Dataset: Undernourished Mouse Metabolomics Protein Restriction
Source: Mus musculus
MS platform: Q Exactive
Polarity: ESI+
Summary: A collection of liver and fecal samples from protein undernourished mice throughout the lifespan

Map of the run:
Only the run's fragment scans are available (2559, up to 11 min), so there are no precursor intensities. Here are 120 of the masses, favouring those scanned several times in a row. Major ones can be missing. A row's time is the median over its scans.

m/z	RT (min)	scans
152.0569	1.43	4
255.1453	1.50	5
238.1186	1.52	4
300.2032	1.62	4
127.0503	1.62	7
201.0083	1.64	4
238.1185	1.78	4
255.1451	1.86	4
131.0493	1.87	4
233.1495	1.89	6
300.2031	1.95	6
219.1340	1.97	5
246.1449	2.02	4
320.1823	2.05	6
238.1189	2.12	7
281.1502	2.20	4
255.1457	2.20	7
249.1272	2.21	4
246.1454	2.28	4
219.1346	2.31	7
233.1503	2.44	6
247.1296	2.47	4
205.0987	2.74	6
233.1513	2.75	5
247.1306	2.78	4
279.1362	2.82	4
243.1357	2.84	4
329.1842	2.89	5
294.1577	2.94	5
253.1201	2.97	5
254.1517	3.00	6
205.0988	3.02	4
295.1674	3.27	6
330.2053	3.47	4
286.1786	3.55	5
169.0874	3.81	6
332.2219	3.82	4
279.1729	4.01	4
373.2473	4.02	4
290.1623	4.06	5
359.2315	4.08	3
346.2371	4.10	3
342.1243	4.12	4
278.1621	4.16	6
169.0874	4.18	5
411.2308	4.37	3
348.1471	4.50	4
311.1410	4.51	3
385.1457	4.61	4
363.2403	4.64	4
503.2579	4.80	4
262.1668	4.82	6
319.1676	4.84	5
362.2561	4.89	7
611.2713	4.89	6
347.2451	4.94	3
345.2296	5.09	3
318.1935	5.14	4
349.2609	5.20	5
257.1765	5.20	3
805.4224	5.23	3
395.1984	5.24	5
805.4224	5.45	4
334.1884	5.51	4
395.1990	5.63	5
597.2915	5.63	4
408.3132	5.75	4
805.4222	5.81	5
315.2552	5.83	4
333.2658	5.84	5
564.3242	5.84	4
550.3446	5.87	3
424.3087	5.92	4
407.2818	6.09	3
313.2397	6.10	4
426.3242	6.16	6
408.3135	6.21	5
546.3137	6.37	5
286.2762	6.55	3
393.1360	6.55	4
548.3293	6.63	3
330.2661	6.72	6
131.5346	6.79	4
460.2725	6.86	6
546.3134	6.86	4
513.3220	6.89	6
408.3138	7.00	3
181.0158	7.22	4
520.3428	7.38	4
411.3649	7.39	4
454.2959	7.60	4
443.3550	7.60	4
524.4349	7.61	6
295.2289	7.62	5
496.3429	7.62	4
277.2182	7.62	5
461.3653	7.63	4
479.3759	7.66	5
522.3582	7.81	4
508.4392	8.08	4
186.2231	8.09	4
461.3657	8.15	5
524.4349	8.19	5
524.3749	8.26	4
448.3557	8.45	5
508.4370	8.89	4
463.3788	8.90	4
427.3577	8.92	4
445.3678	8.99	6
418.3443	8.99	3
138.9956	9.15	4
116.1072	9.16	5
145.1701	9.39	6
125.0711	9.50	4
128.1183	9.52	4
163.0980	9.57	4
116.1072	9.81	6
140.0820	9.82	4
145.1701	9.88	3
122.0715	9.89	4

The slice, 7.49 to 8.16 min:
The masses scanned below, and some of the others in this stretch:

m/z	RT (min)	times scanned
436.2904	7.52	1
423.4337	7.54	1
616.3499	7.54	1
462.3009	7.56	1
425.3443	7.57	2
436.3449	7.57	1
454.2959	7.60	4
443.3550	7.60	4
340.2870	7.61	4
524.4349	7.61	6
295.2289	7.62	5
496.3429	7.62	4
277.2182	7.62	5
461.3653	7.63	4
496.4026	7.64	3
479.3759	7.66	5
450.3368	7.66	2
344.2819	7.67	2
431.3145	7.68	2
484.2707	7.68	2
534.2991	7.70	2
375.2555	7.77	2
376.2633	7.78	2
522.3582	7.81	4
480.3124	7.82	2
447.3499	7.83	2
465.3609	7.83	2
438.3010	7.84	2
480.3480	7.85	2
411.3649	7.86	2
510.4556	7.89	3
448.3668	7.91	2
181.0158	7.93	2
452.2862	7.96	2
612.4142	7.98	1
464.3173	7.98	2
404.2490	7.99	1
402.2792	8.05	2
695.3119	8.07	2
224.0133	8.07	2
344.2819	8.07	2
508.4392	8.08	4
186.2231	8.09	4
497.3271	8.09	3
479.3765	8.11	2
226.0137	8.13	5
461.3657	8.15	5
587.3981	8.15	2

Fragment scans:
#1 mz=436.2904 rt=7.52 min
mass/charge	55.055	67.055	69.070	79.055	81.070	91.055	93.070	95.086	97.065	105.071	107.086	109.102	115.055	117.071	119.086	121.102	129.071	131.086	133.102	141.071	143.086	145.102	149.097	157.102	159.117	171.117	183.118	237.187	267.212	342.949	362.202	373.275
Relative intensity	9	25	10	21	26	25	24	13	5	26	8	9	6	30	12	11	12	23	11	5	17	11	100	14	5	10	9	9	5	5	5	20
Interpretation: Ranked ion formulas (unconfirmed): C25H42NO3S+ 0.88. Top candidate: [M+H]+ of C25H41NO3S. Assuming C25H42NO3S+: fragments: 373.275 C24H37O3+, 267.212 C20H27+, 237.187 C15H25O2+, 183.118 C14H15+, 171.117 C13H15+, 159.117 C12H15+, 157.102 C12H13+, 149.097 C10H13O+, 145.102 C11H13+, 143.086 C11H11+, 141.071 C11H9+, 133.102 C10H13+, 131.086 C10H11+, 129.071 C10H9+, 121.102 C9H13+, 119.086 C9H11+, 117.071 C9H9+, 115.055 C9H7+, 109.102 C8H13+, 107.086 C8H11+, 105.071 C8H9+, 97.065 C6H9O+, 95.086 C7H11+, 93.070 C7H9+, 91.055 C7H7+, 81.070 C6H9+, 79.055 C6H7+, 69.070 C5H9+, 67.055 C5H7+, 55.055 C4H7+.

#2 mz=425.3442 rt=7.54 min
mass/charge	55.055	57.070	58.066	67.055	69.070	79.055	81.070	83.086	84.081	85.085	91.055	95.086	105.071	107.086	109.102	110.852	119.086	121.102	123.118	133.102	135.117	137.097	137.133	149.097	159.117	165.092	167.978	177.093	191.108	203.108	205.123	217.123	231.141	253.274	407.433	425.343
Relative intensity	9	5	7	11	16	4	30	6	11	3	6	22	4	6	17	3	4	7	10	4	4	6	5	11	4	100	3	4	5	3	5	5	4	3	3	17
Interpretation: Fragments with one fitting formula: 149.097 C10H13O+, 137.133 C10H17+, 137.097 C9H13O+, 123.118 C9H15+, 121.102 C9H13+, 109.102 C8H13+, 107.086 C8H11+, 95.086 C7H11+, 91.055 C7H7+, 84.081 C5H10N+, 83.086 C6H11+, 81.070 C6H9+, 69.070 C5H9+, 67.055 C5H7+, 58.066 C3H8N+, 55.055 C4H7+.

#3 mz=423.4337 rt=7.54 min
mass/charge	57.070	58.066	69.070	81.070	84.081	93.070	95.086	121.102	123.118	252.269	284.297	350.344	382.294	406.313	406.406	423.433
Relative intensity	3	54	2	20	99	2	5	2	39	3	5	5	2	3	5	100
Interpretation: Likely N-(2,2,6,6-tetramethylpiperidin-4-yl)octadecanamide, CCCCCCCCCCCCCCCCCC(=O)NC1CC(C)(C)NC(C)(C)C1 or a close isomer (C27H54N2O, [M+H]+). Estimated probability 0.78.
Peaks:
423.433: C27H55N2O+ (precursor)
406.406: C27H52NO+ (loss of NH3)
350.344: C23H44NO+ (loss of C4H11N)
284.297: C18H38NO+
123.118: C9H15+
95.086: C7H11+
84.081: C5H10N+
81.070: C6H9+
58.066: C3H8N+

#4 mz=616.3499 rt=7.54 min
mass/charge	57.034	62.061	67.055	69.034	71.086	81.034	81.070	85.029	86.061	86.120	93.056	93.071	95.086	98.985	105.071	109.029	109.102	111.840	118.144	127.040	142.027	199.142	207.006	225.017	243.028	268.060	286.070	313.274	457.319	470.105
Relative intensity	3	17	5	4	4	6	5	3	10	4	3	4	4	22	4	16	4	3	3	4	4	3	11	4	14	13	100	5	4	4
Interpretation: Ion C27H55NO12P+, likely [M+H]+ of C27H54NO12P; structure open. Estimated probability 0.84.
Peaks:
457.319: C25H45O7+
313.274: C19H37O3+
286.070: C8H17NO8P+
268.060: C8H15NO7P+
243.028: C6H12O8P+
225.017: C6H10O7P+
207.006: C6H8O6P+
142.027: C2H9NO4P+
109.029: C6H5O2+
98.985: H4O4P+
93.071: C7H9+
86.061: C4H8NO+
81.070: C6H9+
81.034: C5H5O+
67.055: C5H7+
62.061: C2H8NO+
Candidates for C27H54NO12P [M+H]+, with the chance of each:
0.17 CCCCCCCCCCCCCCCC(=O)OCC(O)COC1OC(COP(=O)(O)OCCN)C(O)C(O)C1O (in silico)
0.83 none of these

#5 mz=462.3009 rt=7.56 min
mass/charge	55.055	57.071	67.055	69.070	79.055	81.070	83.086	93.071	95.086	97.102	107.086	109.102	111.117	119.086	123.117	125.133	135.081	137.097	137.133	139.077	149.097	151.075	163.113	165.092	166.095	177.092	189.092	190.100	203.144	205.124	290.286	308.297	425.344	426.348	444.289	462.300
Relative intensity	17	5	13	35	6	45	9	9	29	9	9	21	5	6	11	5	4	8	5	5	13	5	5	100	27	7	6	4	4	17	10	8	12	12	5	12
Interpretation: Tentative composition C23H45NO6P+. This ion alone may not settle the call. Estimated probability 0.80.
Peaks:
462.300: C23H45NO6P+ (precursor)
444.289: C23H43NO5P+ (loss of H2O)
308.297: C20H38NO+
290.286: C20H36N+
205.124: C13H17O2+
203.144: C14H19O+
189.092: C12H13O2+
177.092: C11H13O2+
165.092: C10H13O2+
163.113: C11H15O+
151.075: C9H11O2+
149.097: C10H13O+
139.077: C8H11O2+
137.133: C10H17+
137.097: C9H13O+
135.081: C9H11O+
125.133: C9H17+
123.117: C9H15+
119.086: C9H11+
111.117: C8H15+
109.102: C8H13+
107.086: C8H11+
97.102: C7H13+
95.086: C7H11+
93.071: C7H9+
83.086: C6H11+
81.070: C6H9+
79.055: C6H7+
69.070: C5H9+
67.055: C5H7+
57.071: C4H9+
55.055: C4H7+

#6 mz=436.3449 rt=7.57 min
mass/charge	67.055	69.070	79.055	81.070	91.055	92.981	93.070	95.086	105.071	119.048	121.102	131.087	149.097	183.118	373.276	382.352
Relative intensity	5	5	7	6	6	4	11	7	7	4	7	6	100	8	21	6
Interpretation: Ion formula C26H46NO4+; adduct and structure open. Estimated probability 0.94.
Peaks:
373.276: C24H37O3+
183.118: C14H15+
149.097: C10H13O+
131.087: C10H11+
121.102: C9H13+
105.071: C8H9+
95.086: C7H11+
93.070: C7H9+
91.055: C7H7+
81.070: C6H9+
79.055: C6H7+
69.070: C5H9+
67.055: C5H7+

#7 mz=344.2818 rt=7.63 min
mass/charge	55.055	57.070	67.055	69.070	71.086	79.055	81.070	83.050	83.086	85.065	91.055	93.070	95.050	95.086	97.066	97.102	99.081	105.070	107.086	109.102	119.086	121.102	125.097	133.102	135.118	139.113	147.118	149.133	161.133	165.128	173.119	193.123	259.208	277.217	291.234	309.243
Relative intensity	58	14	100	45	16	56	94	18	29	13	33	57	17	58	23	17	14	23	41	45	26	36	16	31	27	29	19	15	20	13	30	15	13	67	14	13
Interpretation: Ion formula C19H38NO4+; adduct and structure open. Estimated probability 1.00. Likely class: Fatty Acyls.
Peaks:
309.243: C19H33O3+ (loss of H2O + NH3)
291.234: C19H31O2+ (loss of 2 H2O + NH3)
277.217: C18H29O2+
259.208: C18H27O+
173.119: C9H17O3+
165.128: C11H17O+
161.133: C12H17+
149.133: C11H17+
147.118: C11H15+
139.113: C9H15O+
135.118: C10H15+
133.102: C10H13+
125.097: C8H13O+
121.102: C9H13+
119.086: C9H11+
109.102: C8H13+
107.086: C8H11+
105.070: C8H9+
99.081: C6H11O+
97.102: C7H13+
97.066: C6H9O+
95.086: C7H11+
95.050: C6H7O+
93.070: C7H9+
91.055: C7H7+
85.065: C5H9O+
83.086: C6H11+
83.050: C5H7O+
81.070: C6H9+
79.055: C6H7+
71.086: C5H11+
69.070: C5H9+
67.055: C5H7+
57.070: C4H9+
55.055: C4H7+

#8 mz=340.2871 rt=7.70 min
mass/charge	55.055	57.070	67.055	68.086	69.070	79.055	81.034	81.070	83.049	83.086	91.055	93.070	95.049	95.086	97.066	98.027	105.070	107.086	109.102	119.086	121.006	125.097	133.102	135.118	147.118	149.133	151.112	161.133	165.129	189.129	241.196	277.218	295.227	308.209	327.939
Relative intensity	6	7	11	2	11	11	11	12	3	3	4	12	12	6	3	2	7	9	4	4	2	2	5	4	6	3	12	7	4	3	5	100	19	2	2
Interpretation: Ion C20H38NO3+, likely [M+NH4]+ of C20H34O3; structure open. Estimated probability 0.89.
Peaks:
295.227: C18H31O3+ (loss of C2H7N)
277.218: C18H29O2+
241.196: C18H25+
161.133: C12H17+
151.112: C10H15O+
147.118: C11H15+
133.102: C10H13+
109.102: C8H13+
107.086: C8H11+
105.070: C8H9+
95.086: C7H11+
95.049: C6H7O+
93.070: C7H9+
91.055: C7H7+
81.070: C6H9+
81.034: C5H5O+
79.055: C6H7+
69.070: C5H9+
67.055: C5H7+
57.070: C4H9+
55.055: C4H7+

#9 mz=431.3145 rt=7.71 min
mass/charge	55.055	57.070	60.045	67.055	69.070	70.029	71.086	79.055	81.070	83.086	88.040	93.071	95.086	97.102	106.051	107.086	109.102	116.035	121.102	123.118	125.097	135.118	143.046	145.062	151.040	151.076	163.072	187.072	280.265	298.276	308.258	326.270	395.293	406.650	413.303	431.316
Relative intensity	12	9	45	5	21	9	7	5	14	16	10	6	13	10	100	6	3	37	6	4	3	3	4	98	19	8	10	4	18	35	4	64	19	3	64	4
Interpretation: Ion C22H43N2O6+, likely [M+H]+ of C22H42N2O6; structure open. Estimated probability 0.97. Likely class: Carboxylic acids and derivatives.
Peaks:
431.316: C22H43N2O6+ (precursor)
413.303: C22H41N2O5+ (loss of H2O)
395.293: C22H39N2O4+ (loss of 2 H2O)
326.270: C19H36NO3+
298.276: C18H36NO2+
280.265: C18H34NO+
187.072: C7H11N2O4+
163.072: C5H11N2O4+
151.076: C9H11O2+
151.040: C8H7O3+
145.062: C5H9N2O3+
121.102: C9H13+
116.035: C4H6NO3+
107.086: C8H11+
106.051: C3H8NO3+
97.102: C7H13+
95.086: C7H11+
93.071: C7H9+
88.040: C3H6NO2+
83.086: C6H11+
81.070: C6H9+
79.055: C6H7+
71.086: C5H11+
70.029: C3H4NO+
69.070: C5H9+
67.055: C5H7+
60.045: C2H6NO+
57.070: C4H9+
55.055: C4H7+

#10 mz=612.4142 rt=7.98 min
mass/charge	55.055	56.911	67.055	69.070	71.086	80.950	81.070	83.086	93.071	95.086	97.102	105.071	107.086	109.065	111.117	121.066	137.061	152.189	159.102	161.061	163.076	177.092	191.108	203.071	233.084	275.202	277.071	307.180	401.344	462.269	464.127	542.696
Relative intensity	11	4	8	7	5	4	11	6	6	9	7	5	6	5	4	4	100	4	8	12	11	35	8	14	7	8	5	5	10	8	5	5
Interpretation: Ion C33H58NO9+, likely [M+NH4]+ of C33H54O9; structure open. Estimated probability 0.88. Likely class: Prenol lipids.
Peaks:
401.344: C27H45O2+
277.071: C14H13O6+
275.202: C18H27O2+
203.071: C12H11O3+
191.108: C12H15O2+
177.092: C11H13O2+
163.076: C10H11O2+
161.061: C10H9O2+
159.102: C8H15O3+
137.061: C8H9O2+
121.066: C8H9O+
111.117: C8H15+
109.065: C7H9O+
107.086: C8H11+
105.071: C8H9+
97.102: C7H13+
95.086: C7H11+
93.071: C7H9+
83.086: C6H11+
81.070: C6H9+
71.086: C5H11+
69.070: C5H9+
67.055: C5H7+
55.055: C4H7+

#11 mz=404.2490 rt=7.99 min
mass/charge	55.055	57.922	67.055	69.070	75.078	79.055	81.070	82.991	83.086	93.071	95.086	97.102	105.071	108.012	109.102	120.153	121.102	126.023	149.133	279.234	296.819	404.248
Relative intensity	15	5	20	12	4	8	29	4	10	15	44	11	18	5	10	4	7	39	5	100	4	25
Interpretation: Tentatively the lipid FA 18:2;O amide of taurine (C20H37NO5S, [M+H]+). Estimated probability 0.65.
Peaks:
404.248: C20H38NO5S+ (precursor)
279.234: C18H31O2+
149.133: C11H17+
126.023: C2H8NO3S+
121.102: C9H13+
109.102: C8H13+
108.012: C2H6NO2S+
105.071: C8H9+
97.102: C7H13+
95.086: C7H11+
93.071: C7H9+
83.086: C6H11+
81.070: C6H9+
79.055: C6H7+
69.070: C5H9+
67.055: C5H7+
55.055: C4H7+

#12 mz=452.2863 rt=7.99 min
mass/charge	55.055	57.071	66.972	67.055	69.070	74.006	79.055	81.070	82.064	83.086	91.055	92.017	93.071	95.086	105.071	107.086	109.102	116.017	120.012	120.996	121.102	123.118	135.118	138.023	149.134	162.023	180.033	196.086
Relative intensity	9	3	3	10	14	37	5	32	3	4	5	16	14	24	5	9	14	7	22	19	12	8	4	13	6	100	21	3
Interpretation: [M+H]+ of C25H41NO4S; best candidate, uncertain: CC(=O)NC(CS(=O)CC=C(C)CCC=C(C)CCC=C(C)CCC=C(C)C)C(=O)O. Estimated probability 0.53.
Peaks:
180.033: C5H10NO4S+
162.023: C5H8NO3S+
149.134: C11H17+
138.023: C3H8NO3S+
123.118: C9H15+
121.102: C9H13+
120.996: C3H5O3S+
120.012: C3H6NO2S+
116.017: C4H6NOS+
109.102: C8H13+
107.086: C8H11+
105.071: C8H9+
95.086: C7H11+
93.071: C7H9+
92.017: C2H6NOS+
91.055: C7H7+
81.070: C6H9+
79.055: C6H7+
74.006: C2H4NS+
69.070: C5H9+
67.055: C5H7+
55.055: C4H7+
Candidates for C25H41NO4S [M+H]+, with the chance of each:
0.53 CC(=O)NC(CS(=O)CC=C(C)CCC=C(C)CCC=C(C)CCC=C(C)C)C(=O)O
0.47 none of these

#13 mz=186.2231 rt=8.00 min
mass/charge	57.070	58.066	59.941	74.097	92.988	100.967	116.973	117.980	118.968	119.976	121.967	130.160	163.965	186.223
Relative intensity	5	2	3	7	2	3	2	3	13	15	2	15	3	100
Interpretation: Ion formula C12H28N+; adduct and structure open.

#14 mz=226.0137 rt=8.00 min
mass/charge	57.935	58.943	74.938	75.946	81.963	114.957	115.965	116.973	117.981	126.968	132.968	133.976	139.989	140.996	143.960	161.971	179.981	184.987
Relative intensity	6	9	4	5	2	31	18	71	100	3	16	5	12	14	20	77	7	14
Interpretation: Likely inorganic or metal-containing ion. Estimated probability 0.80.

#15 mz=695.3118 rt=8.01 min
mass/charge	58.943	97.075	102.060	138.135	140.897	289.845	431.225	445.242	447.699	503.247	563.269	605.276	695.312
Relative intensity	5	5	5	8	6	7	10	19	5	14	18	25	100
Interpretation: Ion C39H43N4O8+, likely [M+H]+ of C39H42N4O8; structure open. Estimated probability 0.73.
Peaks:
695.312: C39H43N4O8+ (precursor)
563.269: C34H35N4O4+
Candidates for C39H42N4O8 [M+H]+, with the chance of each:
0.30 C=Cc1c(C)c2cc3[nH]c(cc4nc(cc5nc(cc1[nH]2)C(C)=C5CCC(=O)OC1OC(CO)C(O)C1O)C(CCC(=O)O)=C4C)c(C)c3C=C
0.04 C=Cc1c(C)c2cc3nc(cc4nc(cc5c(C=C)c(C)c(cc1[nH]2)n5C1OC(CO)C(O)C1O)C(C)=C4CCC(=O)O)C(CCC(=O)O)=C3C (in silico)
0.03 C=CC1=C(C)c2cc3c(C)c(CCC(=O)O)c(cc4nc(cc5[nH]c(cc1n2)c(C)c5C=C)C(C)=C4CCC(=O)O)n3C1OC(CO)C(O)C1O (in silico)
0.63 none of these

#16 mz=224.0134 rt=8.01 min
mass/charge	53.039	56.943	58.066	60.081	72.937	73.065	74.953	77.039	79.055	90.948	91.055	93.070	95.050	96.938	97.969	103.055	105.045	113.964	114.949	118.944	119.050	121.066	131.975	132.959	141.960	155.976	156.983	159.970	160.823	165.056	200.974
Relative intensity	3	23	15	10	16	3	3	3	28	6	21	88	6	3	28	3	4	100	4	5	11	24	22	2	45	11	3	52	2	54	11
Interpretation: Likely inorganic or metal-containing ion. Estimated probability 0.80.

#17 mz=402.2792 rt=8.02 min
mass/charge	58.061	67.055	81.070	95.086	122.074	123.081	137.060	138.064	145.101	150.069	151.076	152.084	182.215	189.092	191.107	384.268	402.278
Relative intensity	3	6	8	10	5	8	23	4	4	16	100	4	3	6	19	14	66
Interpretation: Ranked ion formulas (unconfirmed): C21H41NO4P+ 0.53. Top candidate: [M+H]+ of C21H40NO4P. Assuming C21H41NO4P+: peaks explained: 384.268 C21H39NO3P+, 123.081 C8H11O+, 95.086 C7H11+, 81.070 C6H9+, 67.055 C5H7+. Losses from the precursor: H2O to 384.268.

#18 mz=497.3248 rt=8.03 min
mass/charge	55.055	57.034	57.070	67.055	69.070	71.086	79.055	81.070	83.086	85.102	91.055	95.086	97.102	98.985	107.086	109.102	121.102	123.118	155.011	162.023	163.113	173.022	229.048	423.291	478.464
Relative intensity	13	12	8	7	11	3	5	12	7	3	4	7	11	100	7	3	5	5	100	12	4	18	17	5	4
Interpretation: Probably LPG O-18:1, C24H49O8P, as [M+H]+. This scan alone may not settle the call. Estimated probability 0.81.
Peaks:
423.291: C21H44O6P+ (loss of C3H6O2)
229.048: C6H14O7P+
173.022: C3H10O6P+
163.113: C11H15O+
155.011: C3H8O5P+
123.118: C9H15+
121.102: C9H13+
107.086: C8H11+
98.985: H4O4P+
97.102: C7H13+
95.086: C7H11+
83.086: C6H11+
81.070: C6H9+
79.055: C6H7+
69.070: C5H9+
67.055: C5H7+
57.070: C4H9+
57.034: C3H5O+
55.055: C4H7+

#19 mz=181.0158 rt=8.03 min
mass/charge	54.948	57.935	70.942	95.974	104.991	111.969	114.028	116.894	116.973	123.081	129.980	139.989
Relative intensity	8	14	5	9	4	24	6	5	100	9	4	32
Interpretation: Likely inorganic or metal-containing ion. Estimated probability 0.80.

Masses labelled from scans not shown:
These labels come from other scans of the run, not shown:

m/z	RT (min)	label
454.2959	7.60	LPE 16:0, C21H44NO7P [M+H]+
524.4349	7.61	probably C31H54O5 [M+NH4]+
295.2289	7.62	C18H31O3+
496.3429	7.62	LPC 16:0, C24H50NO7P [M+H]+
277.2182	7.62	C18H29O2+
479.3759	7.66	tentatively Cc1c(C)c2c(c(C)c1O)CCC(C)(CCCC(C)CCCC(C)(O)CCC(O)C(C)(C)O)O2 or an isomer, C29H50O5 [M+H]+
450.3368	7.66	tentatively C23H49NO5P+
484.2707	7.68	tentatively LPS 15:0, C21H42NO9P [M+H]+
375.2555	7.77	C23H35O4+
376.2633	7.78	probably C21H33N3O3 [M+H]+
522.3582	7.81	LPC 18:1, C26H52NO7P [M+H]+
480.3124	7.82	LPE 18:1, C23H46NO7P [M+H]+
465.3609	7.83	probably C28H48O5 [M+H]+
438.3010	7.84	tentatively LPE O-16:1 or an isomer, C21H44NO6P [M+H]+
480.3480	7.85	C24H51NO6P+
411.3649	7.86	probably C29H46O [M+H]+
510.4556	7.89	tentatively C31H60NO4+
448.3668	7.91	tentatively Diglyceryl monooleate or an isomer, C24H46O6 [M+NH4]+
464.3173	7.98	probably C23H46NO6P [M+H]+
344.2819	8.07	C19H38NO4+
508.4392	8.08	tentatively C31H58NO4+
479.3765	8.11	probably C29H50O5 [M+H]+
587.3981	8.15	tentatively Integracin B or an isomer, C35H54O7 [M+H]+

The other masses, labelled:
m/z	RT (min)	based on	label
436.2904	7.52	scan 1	unknown
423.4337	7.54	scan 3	likely N-(2,2,6,6-tetramethylpiperidin-4-yl)octadecanamide or an isomer, C27H54N2O [M+H]+, usually a lab contaminant
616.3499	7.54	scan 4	probably C27H54NO12P [M+H]+
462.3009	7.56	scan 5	tentatively C23H45NO6P+
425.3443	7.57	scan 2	unknown
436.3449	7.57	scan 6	C26H46NO4+
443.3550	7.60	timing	probably [M+H-2H2O]+ of the molecule that gives 479.3759 (C29H50O5)
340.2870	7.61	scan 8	probably C20H34O3 [M+NH4]+
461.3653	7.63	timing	probably [M+H-H2O]+ of the molecule that gives 479.3759 (C29H50O5)
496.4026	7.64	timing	probably [M+NH4]+ of the molecule that gives 479.3759 (C29H50O5)
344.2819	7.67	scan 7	C19H38NO4+
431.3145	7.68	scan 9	probably C22H42N2O6 [M+H]+
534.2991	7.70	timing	probably [M+K]+ of the molecule that gives 496.3429 (LPC 16:0)
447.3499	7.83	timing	probably [M+H-H2O]+ of the molecule that gives 465.3609 (C28H48O5)
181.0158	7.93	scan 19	probably an inorganic or metal-containing ion
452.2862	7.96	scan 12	tentatively CC(=O)NC(CS(=O)CC=C(C)CCC=C(C)CCC=C(C)CCC=C(C)C)C(=O)O, C25H41NO4S [M+H]+
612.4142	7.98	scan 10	probably C33H54O9 [M+NH4]+
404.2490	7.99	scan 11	tentatively FA 18:2;O amide of taurine, C20H37NO5S [M+H]+
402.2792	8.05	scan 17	unknown
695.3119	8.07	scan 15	probably C39H42N4O8 [M+H]+
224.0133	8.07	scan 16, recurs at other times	probably an inorganic or metal-containing ion (perhaps background, or a peak's tail)
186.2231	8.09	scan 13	probably C12H28N+
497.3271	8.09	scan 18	likely LPG O-18:1, C24H49O8P [M+H]+
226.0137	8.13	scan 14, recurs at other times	probably an inorganic or metal-containing ion (perhaps background, or a peak's tail)
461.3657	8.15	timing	probably [M+H-H2O]+ of the molecule that gives 479.3765 (C29H50O5)

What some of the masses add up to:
- At 7.62 min, 2 masses probably come from one molecule, LPC 16:0 (C24H50NO7P): 496.3429 [M+H]+ and 534.2991 [M+K]+.
- At 7.66 min, 4 masses probably come from one molecule, tentatively Cc1c(C)c2c(c(C)c1O)CCC(C)(CCCC(C)CCCC(C)(O)CCC(O)C(C)(C)O)O2 or an isomer (C29H50O5): 479.3759 [M+H]+, 496.4026 [M+NH4]+, 461.3653 [M+H-H2O]+ and 443.3550 [M+H-2H2O]+.
- At 7.83 min, 2 masses probably come from one molecule, C28H48O5: 465.3609 [M+H]+ and 447.3499 [M+H-H2O]+.
- At 8.11 min, 2 masses probably come from one molecule, C29H50O5: 479.3765 [M+H]+ and 461.3657 [M+H-H2O]+.